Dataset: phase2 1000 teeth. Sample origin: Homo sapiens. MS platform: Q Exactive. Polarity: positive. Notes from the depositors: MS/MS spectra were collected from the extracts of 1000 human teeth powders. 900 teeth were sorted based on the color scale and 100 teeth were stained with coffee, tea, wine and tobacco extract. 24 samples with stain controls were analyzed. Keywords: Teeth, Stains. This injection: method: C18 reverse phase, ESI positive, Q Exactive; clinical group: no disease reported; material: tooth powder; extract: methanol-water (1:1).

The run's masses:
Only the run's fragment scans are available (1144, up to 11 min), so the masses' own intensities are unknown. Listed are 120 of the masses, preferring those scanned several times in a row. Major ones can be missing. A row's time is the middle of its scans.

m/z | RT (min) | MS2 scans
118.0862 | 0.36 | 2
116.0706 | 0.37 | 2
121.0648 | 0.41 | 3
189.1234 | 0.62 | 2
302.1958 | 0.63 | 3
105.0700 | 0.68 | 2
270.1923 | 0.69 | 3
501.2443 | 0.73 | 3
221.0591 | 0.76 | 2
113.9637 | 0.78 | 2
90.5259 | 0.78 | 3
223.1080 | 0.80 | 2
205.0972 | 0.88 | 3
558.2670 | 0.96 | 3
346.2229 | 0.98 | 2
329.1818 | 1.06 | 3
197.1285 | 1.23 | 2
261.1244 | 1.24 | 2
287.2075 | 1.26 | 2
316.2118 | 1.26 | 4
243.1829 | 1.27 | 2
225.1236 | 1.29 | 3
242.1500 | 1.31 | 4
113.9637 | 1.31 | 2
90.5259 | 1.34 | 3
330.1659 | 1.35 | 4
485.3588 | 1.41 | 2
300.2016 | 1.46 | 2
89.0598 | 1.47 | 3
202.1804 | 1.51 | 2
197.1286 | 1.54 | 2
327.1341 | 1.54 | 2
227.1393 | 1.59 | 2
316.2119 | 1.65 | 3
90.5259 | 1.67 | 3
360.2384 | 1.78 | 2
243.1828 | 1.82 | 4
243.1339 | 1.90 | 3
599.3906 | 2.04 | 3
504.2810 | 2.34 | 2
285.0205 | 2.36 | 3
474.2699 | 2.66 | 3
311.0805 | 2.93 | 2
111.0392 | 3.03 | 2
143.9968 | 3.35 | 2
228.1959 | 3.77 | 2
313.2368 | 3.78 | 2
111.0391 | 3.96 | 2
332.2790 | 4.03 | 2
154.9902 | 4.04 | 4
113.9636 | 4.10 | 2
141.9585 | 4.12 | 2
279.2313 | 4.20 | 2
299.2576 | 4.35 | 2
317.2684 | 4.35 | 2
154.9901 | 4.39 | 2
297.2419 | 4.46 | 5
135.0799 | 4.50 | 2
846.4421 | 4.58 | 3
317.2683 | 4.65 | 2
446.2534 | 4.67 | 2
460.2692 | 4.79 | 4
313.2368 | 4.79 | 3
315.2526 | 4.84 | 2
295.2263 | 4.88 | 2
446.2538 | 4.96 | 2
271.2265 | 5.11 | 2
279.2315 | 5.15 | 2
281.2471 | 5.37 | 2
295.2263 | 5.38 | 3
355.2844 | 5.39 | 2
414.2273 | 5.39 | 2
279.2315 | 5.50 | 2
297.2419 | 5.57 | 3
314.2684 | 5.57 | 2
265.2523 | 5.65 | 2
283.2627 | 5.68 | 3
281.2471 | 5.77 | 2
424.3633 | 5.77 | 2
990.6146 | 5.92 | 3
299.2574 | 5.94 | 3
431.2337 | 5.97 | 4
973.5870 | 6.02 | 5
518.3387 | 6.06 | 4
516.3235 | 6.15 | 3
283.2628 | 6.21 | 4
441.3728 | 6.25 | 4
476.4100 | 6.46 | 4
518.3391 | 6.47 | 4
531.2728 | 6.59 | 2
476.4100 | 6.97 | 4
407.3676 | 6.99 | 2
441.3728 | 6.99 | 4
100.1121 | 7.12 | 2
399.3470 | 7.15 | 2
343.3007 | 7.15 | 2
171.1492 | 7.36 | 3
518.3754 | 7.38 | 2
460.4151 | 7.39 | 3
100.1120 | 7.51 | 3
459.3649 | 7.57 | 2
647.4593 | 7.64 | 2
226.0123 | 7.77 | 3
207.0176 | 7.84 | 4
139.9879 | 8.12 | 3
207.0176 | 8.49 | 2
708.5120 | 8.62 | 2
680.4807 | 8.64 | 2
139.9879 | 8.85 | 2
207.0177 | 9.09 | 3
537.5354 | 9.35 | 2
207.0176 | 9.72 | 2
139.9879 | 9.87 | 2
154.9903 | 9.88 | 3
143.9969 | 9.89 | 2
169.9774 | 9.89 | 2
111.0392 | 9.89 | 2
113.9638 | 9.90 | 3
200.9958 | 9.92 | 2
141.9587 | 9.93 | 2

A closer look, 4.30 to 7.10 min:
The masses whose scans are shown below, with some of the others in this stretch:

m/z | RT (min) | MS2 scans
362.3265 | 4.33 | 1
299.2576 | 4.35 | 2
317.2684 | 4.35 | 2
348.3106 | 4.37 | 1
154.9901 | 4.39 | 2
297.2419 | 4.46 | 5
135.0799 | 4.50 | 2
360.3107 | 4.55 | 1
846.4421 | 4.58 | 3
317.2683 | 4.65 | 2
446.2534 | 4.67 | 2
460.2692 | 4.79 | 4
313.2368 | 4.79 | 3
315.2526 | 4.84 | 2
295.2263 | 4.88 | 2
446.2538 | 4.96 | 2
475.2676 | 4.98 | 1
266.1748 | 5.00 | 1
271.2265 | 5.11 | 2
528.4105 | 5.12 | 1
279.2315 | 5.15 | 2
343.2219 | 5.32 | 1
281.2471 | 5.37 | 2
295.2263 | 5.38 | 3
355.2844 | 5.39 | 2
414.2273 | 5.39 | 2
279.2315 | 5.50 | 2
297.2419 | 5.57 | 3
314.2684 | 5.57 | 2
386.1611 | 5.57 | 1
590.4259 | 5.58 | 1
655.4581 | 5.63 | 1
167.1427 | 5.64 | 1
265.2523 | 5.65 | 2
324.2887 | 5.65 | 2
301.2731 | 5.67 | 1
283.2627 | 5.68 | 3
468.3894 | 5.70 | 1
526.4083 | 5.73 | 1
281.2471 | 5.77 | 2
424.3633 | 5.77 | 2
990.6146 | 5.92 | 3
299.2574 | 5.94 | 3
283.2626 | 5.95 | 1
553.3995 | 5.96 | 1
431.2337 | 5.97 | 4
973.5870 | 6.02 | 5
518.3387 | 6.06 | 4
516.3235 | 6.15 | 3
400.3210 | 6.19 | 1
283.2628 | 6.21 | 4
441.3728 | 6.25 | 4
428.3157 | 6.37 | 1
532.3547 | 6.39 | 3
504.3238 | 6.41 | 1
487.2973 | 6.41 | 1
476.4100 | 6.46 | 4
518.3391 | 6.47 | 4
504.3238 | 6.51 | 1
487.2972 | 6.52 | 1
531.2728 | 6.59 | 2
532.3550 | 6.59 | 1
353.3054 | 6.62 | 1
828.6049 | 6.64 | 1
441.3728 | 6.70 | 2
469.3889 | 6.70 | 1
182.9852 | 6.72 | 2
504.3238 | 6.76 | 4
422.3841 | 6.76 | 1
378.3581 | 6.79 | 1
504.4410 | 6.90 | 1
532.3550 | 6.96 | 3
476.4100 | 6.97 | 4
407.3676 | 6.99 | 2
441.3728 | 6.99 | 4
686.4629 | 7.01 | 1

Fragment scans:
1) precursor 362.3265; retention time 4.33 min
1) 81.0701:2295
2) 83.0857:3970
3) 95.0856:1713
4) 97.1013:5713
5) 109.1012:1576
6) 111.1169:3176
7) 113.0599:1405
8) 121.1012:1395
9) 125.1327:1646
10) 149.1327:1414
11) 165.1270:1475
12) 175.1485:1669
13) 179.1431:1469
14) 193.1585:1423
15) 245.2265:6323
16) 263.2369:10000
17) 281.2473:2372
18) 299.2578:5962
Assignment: Ion C20H44NO4+, likely [M+NH4]+ of C20H40O4; structure open. (p = 0.97) Likely class: Fatty Acyls.

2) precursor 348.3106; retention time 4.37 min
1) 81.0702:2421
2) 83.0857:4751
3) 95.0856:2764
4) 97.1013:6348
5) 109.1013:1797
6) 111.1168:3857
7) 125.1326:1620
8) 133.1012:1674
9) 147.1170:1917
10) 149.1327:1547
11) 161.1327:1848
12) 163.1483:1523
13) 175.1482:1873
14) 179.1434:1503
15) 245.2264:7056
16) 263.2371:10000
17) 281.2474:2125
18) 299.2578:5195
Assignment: Fragment formulas: 263.2371 C18H31O+, 245.2264 C18H29+. Ion C19H42NO4+, likely [M+NH4]+ of C19H38O4; structure open. (p = 0.95).
Structure candidates for C19H38O4 [M+NH4]+, most likely first:
- 0.23 9-hydroxy-10-methoxyoctadecanoic acid, CCCCCCCCC(OC)C(O)CCCCCCCC(=O)O
- 0.08 methyl 9,18-dihydroxyoctadecanoate, COC(=O)CCCCCCCC(O)CCCCCCCCCO
- 0.07 10-hydroxy-9-methoxyoctadecanoic acid, CCCCCCCCC(O)C(CCCCCCCC(=O)O)OC
- 0.04 methyl 10,18-dihydroxyoctadecanoate, COC(=O)CCCCCCCCC(O)CCCCCCCCO
- 0.58 not listed

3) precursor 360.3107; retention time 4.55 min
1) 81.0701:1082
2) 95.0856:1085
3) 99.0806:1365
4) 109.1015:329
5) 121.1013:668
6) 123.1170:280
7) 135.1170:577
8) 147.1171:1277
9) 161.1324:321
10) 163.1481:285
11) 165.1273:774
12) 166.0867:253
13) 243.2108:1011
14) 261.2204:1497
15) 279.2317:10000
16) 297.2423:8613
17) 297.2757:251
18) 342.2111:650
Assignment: Ion C20H42NO4+, likely [M+NH4]+ of C20H38O4; structure open. (p = 0.90)

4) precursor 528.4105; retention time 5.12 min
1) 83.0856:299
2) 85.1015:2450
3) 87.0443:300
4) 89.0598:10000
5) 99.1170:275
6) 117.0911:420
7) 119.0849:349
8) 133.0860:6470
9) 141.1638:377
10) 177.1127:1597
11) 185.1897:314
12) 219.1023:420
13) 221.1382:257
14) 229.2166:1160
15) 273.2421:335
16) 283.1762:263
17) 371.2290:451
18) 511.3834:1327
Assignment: Ion C26H58NO9+, likely [M+NH4]+ of C26H54O9; structure open. (p = 0.99).
Structure candidates for C26H54O9 [M+NH4]+, most likely first:
- 0.46 CCCCCCCCCCOCCOCCOCCOCCOCCOCCOCCOCCO
- 0.05 CC(C)CCCCCCCOCCOCCOCCOCCOCCOCCOCCOCCO
- 0.49 not listed

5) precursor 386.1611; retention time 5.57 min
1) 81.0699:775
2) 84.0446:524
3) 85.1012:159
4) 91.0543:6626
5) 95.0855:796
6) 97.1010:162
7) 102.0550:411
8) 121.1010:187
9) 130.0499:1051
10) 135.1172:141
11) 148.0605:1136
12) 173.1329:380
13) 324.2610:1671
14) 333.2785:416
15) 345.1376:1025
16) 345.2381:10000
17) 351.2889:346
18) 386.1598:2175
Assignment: Fragments: 102.0550 C4H8NO2+, 95.0855 C7H11+, 91.0543 C7H7+, 84.0446 C4H6NO+, 81.0699 C6H9+. Ion formula probably C22H20N5O2+.

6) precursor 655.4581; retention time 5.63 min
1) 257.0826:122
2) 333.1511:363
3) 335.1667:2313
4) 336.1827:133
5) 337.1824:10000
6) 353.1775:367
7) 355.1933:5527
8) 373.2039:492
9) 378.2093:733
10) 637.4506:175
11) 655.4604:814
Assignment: Ranked ion formulas (unconfirmed): C41H59N4O3+ 0.12.

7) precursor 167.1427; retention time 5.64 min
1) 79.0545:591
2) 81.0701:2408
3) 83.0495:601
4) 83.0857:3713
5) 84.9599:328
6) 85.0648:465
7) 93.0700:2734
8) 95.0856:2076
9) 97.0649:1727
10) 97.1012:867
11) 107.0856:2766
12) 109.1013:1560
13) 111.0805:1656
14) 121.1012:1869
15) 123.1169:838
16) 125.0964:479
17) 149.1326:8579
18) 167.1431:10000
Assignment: Assigned product ions: 149.1326 C11H17+, 83.0857 C6H11+. Level 3: related to the [M+H-2H2O]+ ion of 10-Hydroxydecanoic acid, O=C(O)CCCCCCCCCO, with +CH2 (+14.0157 Da). Ion formula C11H19O+. Most simply one more CH2 (methylated form or homolog), position undetermined. The link is tentative.

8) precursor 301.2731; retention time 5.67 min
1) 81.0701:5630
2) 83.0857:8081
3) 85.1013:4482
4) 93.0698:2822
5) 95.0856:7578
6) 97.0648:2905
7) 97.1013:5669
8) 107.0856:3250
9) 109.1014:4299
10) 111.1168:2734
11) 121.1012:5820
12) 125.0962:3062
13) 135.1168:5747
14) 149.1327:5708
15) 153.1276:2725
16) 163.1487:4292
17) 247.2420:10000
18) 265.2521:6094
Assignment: Fragment formulas: 265.2521 C18H33O+, 247.2420 C18H31+, 95.0856 C7H11+, 83.0857 C6H11+. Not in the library, but it fragments like 16-hydroxypalmitic acid (O=C(O)CCCCCCCCCCCCCCCO) offset by +28.0313 = +C2H4. Ion C18H37O3+, neutral C18H36O3. Most simply C2H4 more (chain two carbons longer, or two methyls), position undetermined. The scaffold is a hypothesis.

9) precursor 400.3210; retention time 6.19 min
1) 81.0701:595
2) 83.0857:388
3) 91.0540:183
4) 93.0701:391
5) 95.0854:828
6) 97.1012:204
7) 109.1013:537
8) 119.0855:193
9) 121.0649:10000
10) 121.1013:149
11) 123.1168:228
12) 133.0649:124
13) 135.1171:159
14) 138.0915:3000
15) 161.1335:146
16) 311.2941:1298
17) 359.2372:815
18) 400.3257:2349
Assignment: Ion C26H42NO2+, likely [M+H]+ of C26H41NO2; structure open. (p = 0.79) Likely class: Phenols.

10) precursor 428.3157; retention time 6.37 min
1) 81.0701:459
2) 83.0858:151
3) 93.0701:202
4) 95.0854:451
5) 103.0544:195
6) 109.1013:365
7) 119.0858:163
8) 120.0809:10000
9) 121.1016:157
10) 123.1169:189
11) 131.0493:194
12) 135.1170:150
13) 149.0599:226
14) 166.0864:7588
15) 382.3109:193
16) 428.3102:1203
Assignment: FA 18:2 amide of phenylalanine, C27H41NO3, [M+H]+ (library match).

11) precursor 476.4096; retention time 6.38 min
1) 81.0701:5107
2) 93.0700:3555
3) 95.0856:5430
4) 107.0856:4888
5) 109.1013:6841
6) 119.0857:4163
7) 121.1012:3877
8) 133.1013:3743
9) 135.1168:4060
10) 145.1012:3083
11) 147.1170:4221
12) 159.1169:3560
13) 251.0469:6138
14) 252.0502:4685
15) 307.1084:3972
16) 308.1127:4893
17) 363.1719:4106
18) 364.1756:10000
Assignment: Ion C30H54NO3+, likely [M+NH4]+ of C30H50O3; structure open. A better scan would help confirm this. (p = 0.88)

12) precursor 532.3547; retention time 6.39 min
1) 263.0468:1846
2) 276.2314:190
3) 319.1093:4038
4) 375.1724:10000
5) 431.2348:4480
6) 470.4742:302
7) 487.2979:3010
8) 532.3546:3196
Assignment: Neutral losses: C2H7N to 487.2979. Ranked ion formulas (unconfirmed): C31H51NO4P+ 0.33.

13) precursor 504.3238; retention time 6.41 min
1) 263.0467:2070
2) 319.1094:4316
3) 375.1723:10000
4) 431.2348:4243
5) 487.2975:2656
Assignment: Neutral losses: NH3 to 487.2975. [M+NH4]+ of C29H43O4P; best candidate, uncertain: CC(C)(C)c1cc2c(c(C(C)(C)C)c1)OP(=O)(O)Oc1c(cc(C(C)(C)C)cc1C(C)(C)C)C2. (p = 0.63).
Structure candidates for C29H43O4P [M+NH4]+, most likely first:
- 0.63 CC(C)(C)c1cc2c(c(C(C)(C)C)c1)OP(=O)(O)Oc1c(cc(C(C)(C)C)cc1C(C)(C)C)C2
- 0.37 not listed

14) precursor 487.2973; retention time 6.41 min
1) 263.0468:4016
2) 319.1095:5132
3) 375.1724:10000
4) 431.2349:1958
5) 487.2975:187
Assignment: Neutral losses: C4H8 to 431.2349. [M+H]+ of C29H43O4P; best candidate, uncertain: CC(C)(C)c1cc2c(c(C(C)(C)C)c1)OP(=O)(O)Oc1c(cc(C(C)(C)C)cc1C(C)(C)C)C2. (p = 0.54).
Structure candidates for C29H43O4P [M+H]+, most likely first:
- 0.54 CC(C)(C)c1cc2c(c(C(C)(C)C)c1)OP(=O)(O)Oc1c(cc(C(C)(C)C)cc1C(C)(C)C)C2
- 0.04 CC(C)(C)c1ccc2c(C(C)(C)C)c1Cc1c(C(C)(C)C)ccc(c1C(C)(C)C)OP(=O)(O)O2
- 0.04 COP1(=O)Oc2c(cc(C(C)(C)C)cc2C(C)(C)C)-c2cc(C(C)(C)C)cc(C(C)(C)C)c2O1
- 0.04 CC(C)(C)c1cc2c(c(C(C)(C)C)c1)Cc1c(cc(C(C)(C)C)cc1C(C)(C)C)OP(=O)(O)O2
- 0.34 not listed

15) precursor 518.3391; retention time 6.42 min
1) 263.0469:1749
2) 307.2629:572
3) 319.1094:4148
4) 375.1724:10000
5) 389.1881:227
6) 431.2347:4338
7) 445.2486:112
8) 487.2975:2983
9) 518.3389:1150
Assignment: Neutral losses: CH5N to 487.2975. Ranked ion formulas (unconfirmed): C30H49NO4P+ 0.42.

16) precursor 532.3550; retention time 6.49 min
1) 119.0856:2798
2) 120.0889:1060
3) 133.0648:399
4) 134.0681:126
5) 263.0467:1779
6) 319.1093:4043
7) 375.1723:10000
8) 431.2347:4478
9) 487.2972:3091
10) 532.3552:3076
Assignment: Neutral losses: C2H7N to 487.2972. Fragments with one fitting formula: 119.0856 C9H11+.

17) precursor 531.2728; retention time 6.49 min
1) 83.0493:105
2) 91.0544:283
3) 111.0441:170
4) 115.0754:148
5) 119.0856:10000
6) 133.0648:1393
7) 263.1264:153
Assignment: Fragments with one fitting formula: 119.0856 C9H11+. Ranked ion formulas (unconfirmed): C33H39O6+ 0.59.

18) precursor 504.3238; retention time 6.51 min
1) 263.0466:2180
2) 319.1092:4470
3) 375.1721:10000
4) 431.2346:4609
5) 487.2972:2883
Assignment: Neutral losses: NH3 to 487.2972. [M+NH4]+ of C29H43O4P; best candidate, uncertain: CC(C)(C)c1cc2c(c(C(C)(C)C)c1)OP(=O)(O)Oc1c(cc(C(C)(C)C)cc1C(C)(C)C)C2. (p = 0.63).
Structure candidates for C29H43O4P [M+NH4]+, most likely first:
- 0.63 CC(C)(C)c1cc2c(c(C(C)(C)C)c1)OP(=O)(O)Oc1c(cc(C(C)(C)C)cc1C(C)(C)C)C2
- 0.37 not listed

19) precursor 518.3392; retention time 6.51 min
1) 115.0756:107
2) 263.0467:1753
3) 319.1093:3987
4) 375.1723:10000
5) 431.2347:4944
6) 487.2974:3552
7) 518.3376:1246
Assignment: Neutral losses: CH5N to 487.2974. Ranked ion formulas (unconfirmed): C30H49NO4P+ 0.42.

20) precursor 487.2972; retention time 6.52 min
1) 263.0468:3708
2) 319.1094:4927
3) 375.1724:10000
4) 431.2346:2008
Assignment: Neutral losses: C4H8 to 431.2346. Peaks explained: 431.2346 C25H36O4P+, 375.1724 C21H28O4P+, 319.1094 C17H20O4P+, 263.0468 C13H12O4P+. [M+H]+ of C29H43O4P; best candidate, uncertain: CC(C)(C)c1cc2c(c(C(C)(C)C)c1)OP(=O)(O)Oc1c(cc(C(C)(C)C)cc1C(C)(C)C)C2. (p = 0.54). Likely class: Organic phosphoric acids and derivatives.
Structure candidates for C29H43O4P [M+H]+, most likely first:
- 0.54 CC(C)(C)c1cc2c(c(C(C)(C)C)c1)OP(=O)(O)Oc1c(cc(C(C)(C)C)cc1C(C)(C)C)C2
- 0.04 CC(C)(C)c1ccc2c(C(C)(C)C)c1Cc1c(C(C)(C)C)ccc(c1C(C)(C)C)OP(=O)(O)O2
- 0.04 COP1(=O)Oc2c(cc(C(C)(C)C)cc2C(C)(C)C)-c2cc(C(C)(C)C)cc(C(C)(C)C)c2O1
- 0.04 CC(C)(C)c1cc2c(c(C(C)(C)C)c1)Cc1c(cc(C(C)(C)C)cc1C(C)(C)C)OP(=O)(O)O2
- 0.34 not listed

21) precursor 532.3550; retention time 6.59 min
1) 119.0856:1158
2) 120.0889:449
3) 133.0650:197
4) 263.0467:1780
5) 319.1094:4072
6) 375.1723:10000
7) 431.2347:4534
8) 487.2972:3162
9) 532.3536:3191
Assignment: Neutral losses: C2H7N to 487.2972. Ion formula probably C31H48NO6+. What was isolated is the M+2 isotope of that ion.

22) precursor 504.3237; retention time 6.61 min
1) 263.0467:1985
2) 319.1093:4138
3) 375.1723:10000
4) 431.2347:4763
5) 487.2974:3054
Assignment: Neutral losses: NH3 to 487.2974. Assigned product ions: 431.2347 C25H36O4P+, 375.1723 C21H28O4P+, 319.1093 C17H20O4P+. [M+NH4]+ of C29H43O4P; best candidate, uncertain: CC(C)(C)c1cc2c(c(C(C)(C)C)c1)OP(=O)(O)Oc1c(cc(C(C)(C)C)cc1C(C)(C)C)C2. (p = 0.63).
Structure candidates for C29H43O4P [M+NH4]+, most likely first:
- 0.63 CC(C)(C)c1cc2c(c(C(C)(C)C)c1)OP(=O)(O)Oc1c(cc(C(C)(C)C)cc1C(C)(C)C)C2
- 0.37 not listed

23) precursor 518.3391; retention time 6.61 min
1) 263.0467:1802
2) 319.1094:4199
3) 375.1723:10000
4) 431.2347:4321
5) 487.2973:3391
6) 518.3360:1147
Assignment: Neutral losses: CH5N to 487.2973. Ranked ion formulas (unconfirmed): C30H49NO4P+ 0.36.

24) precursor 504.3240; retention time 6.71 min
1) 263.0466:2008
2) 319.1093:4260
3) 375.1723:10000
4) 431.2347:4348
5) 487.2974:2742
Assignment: Neutral losses: NH3 to 487.2974. [M+NH4]+ of C29H43O4P; best candidate, uncertain: CC(C)(C)c1cc2c(c(C(C)(C)C)c1)OP(=O)(O)Oc1c(cc(C(C)(C)C)cc1C(C)(C)C)C2. (p = 0.63).
Structure candidates for C29H43O4P [M+NH4]+, most likely first:
- 0.63 CC(C)(C)c1cc2c(c(C(C)(C)C)c1)OP(=O)(O)Oc1c(cc(C(C)(C)C)cc1C(C)(C)C)C2
- 0.37 not listed

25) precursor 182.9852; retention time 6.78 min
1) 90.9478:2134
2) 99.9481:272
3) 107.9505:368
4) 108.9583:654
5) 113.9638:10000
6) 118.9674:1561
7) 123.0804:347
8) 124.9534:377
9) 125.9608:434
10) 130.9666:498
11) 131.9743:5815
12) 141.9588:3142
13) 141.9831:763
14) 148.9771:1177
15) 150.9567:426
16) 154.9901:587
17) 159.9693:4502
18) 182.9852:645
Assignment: Reads as inorganic or metal-containing ion. (p = 0.80)

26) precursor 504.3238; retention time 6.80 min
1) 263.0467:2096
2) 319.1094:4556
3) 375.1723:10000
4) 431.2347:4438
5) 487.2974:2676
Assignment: Neutral losses: NH3 to 487.2974. [M+NH4]+ of C29H43O4P; best candidate, uncertain: CC(C)(C)c1cc2c(c(C(C)(C)C)c1)OP(=O)(O)Oc1c(cc(C(C)(C)C)cc1C(C)(C)C)C2. (p = 0.63).
Structure candidates for C29H43O4P [M+NH4]+, most likely first:
- 0.63 CC(C)(C)c1cc2c(c(C(C)(C)C)c1)OP(=O)(O)Oc1c(cc(C(C)(C)C)cc1C(C)(C)C)C2
- 0.37 not listed

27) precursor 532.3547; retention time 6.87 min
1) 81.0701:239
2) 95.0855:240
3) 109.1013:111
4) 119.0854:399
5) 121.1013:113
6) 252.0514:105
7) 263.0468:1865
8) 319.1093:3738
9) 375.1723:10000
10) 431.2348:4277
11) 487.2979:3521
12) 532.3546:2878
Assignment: Neutral losses: C2H7N to 487.2979. Ion formula probably C31H48NO6+. What was isolated is the M+2 isotope of that ion.

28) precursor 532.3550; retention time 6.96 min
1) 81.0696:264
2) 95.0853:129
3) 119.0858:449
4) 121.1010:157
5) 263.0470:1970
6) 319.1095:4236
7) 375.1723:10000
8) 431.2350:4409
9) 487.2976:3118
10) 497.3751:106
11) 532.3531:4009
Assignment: Neutral losses: C2H7N to 487.2976. Ion formula probably C31H48NO6+. What was isolated is the M+2 isotope of that ion.

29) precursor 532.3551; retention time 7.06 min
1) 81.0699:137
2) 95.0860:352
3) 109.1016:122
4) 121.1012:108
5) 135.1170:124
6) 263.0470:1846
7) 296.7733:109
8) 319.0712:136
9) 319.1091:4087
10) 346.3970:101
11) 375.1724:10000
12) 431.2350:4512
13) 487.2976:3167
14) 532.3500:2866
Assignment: Neutral losses: C2H7N to 487.2976. Ranked ion formulas (unconfirmed): C31H51NO4P+ 0.33.

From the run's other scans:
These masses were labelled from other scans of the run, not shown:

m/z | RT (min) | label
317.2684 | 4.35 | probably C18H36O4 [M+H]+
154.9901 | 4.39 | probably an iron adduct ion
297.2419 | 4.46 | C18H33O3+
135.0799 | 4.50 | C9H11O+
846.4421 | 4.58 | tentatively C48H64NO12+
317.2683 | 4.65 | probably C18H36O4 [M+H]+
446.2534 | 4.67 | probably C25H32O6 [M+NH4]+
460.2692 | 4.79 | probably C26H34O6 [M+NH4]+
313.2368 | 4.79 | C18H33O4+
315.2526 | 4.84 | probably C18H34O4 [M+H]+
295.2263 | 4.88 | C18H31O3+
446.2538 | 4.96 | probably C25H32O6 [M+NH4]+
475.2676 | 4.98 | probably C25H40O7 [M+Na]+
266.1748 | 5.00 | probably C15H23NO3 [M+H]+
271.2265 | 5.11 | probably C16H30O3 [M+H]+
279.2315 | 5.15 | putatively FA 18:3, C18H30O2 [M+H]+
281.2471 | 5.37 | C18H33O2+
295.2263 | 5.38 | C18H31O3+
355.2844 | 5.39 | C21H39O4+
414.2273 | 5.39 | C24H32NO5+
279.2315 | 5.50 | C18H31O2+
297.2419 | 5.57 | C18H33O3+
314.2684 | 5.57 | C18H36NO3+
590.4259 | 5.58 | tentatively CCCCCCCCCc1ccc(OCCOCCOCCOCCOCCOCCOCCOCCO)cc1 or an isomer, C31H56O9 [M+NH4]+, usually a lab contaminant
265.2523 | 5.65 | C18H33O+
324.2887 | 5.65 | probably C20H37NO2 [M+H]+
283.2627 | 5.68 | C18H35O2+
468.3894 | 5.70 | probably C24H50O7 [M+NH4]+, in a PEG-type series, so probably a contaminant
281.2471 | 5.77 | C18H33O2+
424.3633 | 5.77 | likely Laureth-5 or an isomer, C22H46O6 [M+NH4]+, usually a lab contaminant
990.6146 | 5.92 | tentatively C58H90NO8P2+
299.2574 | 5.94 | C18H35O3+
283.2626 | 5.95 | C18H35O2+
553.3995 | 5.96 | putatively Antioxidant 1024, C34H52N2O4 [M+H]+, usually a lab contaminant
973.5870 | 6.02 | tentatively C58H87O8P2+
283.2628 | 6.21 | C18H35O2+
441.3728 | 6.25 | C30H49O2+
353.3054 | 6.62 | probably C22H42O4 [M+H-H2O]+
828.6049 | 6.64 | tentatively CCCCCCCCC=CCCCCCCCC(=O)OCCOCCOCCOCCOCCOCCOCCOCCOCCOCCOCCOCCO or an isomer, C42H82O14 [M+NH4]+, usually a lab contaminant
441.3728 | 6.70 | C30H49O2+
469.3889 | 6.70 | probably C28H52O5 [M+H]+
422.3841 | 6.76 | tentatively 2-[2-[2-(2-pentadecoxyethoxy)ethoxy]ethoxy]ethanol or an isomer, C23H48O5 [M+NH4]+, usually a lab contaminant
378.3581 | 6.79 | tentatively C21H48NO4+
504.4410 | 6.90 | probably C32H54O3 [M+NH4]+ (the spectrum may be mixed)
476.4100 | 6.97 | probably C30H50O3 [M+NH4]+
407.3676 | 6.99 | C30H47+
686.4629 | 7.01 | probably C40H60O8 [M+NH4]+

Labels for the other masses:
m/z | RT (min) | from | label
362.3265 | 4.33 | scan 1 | probably C20H40O4 [M+NH4]+
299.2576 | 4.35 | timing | probably [M+H-H2O]+ of the molecule that gives 317.2684 (C18H36O4)
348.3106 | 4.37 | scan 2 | probably C19H38O4 [M+NH4]+
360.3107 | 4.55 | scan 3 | probably C20H38O4 [M+NH4]+
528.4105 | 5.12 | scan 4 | probably C26H54O9 [M+NH4]+
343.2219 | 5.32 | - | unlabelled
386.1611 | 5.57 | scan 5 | tentatively C22H20N5O2+
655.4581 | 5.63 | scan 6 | unlabelled
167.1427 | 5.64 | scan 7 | C11H19O+
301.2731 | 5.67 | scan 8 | C18H37O3+
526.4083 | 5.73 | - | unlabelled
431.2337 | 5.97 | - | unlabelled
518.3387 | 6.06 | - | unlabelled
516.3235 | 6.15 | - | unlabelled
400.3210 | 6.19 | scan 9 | probably C26H41NO2 [M+H]+
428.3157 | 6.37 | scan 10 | putatively FA 18:2 amide of phenylalanine, C27H41NO3 [M+H]+
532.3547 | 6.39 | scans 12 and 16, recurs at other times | unlabelled (perhaps background, or a peak's tail)
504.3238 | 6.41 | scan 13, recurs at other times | tentatively CC(C)(C)c1cc2c(c(C(C)(C)C)c1)OP(=O)(O)Oc1c(cc(C(C)(C)C)cc1C(C)(C)C)C2, C29H43O4P [M+NH4]+, usually a lab contaminant (perhaps background, or a peak's tail)
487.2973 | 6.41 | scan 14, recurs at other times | tentatively CC(C)(C)c1cc2c(c(C(C)(C)C)c1)OP(=O)(O)Oc1c(cc(C(C)(C)C)cc1C(C)(C)C)C2, C29H43O4P [M+H]+, usually a lab contaminant (perhaps background, or a peak's tail)
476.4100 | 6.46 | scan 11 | probably C30H50O3 [M+NH4]+
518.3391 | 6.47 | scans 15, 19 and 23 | unlabelled
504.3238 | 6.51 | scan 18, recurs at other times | tentatively CC(C)(C)c1cc2c(c(C(C)(C)C)c1)OP(=O)(O)Oc1c(cc(C(C)(C)C)cc1C(C)(C)C)C2, C29H43O4P [M+NH4]+, usually a lab contaminant (perhaps background, or a peak's tail)
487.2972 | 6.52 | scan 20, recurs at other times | tentatively CC(C)(C)c1cc2c(c(C(C)(C)C)c1)OP(=O)(O)Oc1c(cc(C(C)(C)C)cc1C(C)(C)C)C2, C29H43O4P [M+H]+, usually a lab contaminant (perhaps background, or a peak's tail)
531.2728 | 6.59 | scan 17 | unlabelled
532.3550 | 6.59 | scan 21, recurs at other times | perhaps an isotope peak of C31H48NO6+ (perhaps background, or a peak's tail)
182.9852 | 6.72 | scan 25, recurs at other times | probably an inorganic or metal-containing ion (perhaps background, or a peak's tail)
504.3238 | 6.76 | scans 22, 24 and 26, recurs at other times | tentatively CC(C)(C)c1cc2c(c(C(C)(C)C)c1)OP(=O)(O)Oc1c(cc(C(C)(C)C)cc1C(C)(C)C)C2, C29H43O4P [M+NH4]+, usually a lab contaminant (perhaps background, or a peak's tail)
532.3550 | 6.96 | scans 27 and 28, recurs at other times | perhaps an isotope peak of C31H48NO6+ (perhaps background, or a peak's tail)
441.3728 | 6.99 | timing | probably [M+H-H2O]+ of the molecule that gives 476.4100 (C30H50O3)

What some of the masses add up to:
- At 4.35 min, 2 masses probably come from one molecule, C18H36O4: 317.2684 [M+H]+ and 299.2576 [M+H-H2O]+.
- At 6.97 min, 2 masses probably come from one molecule, C30H50O3: 476.4100 [M+NH4]+ and 441.3728 [M+H-H2O]+.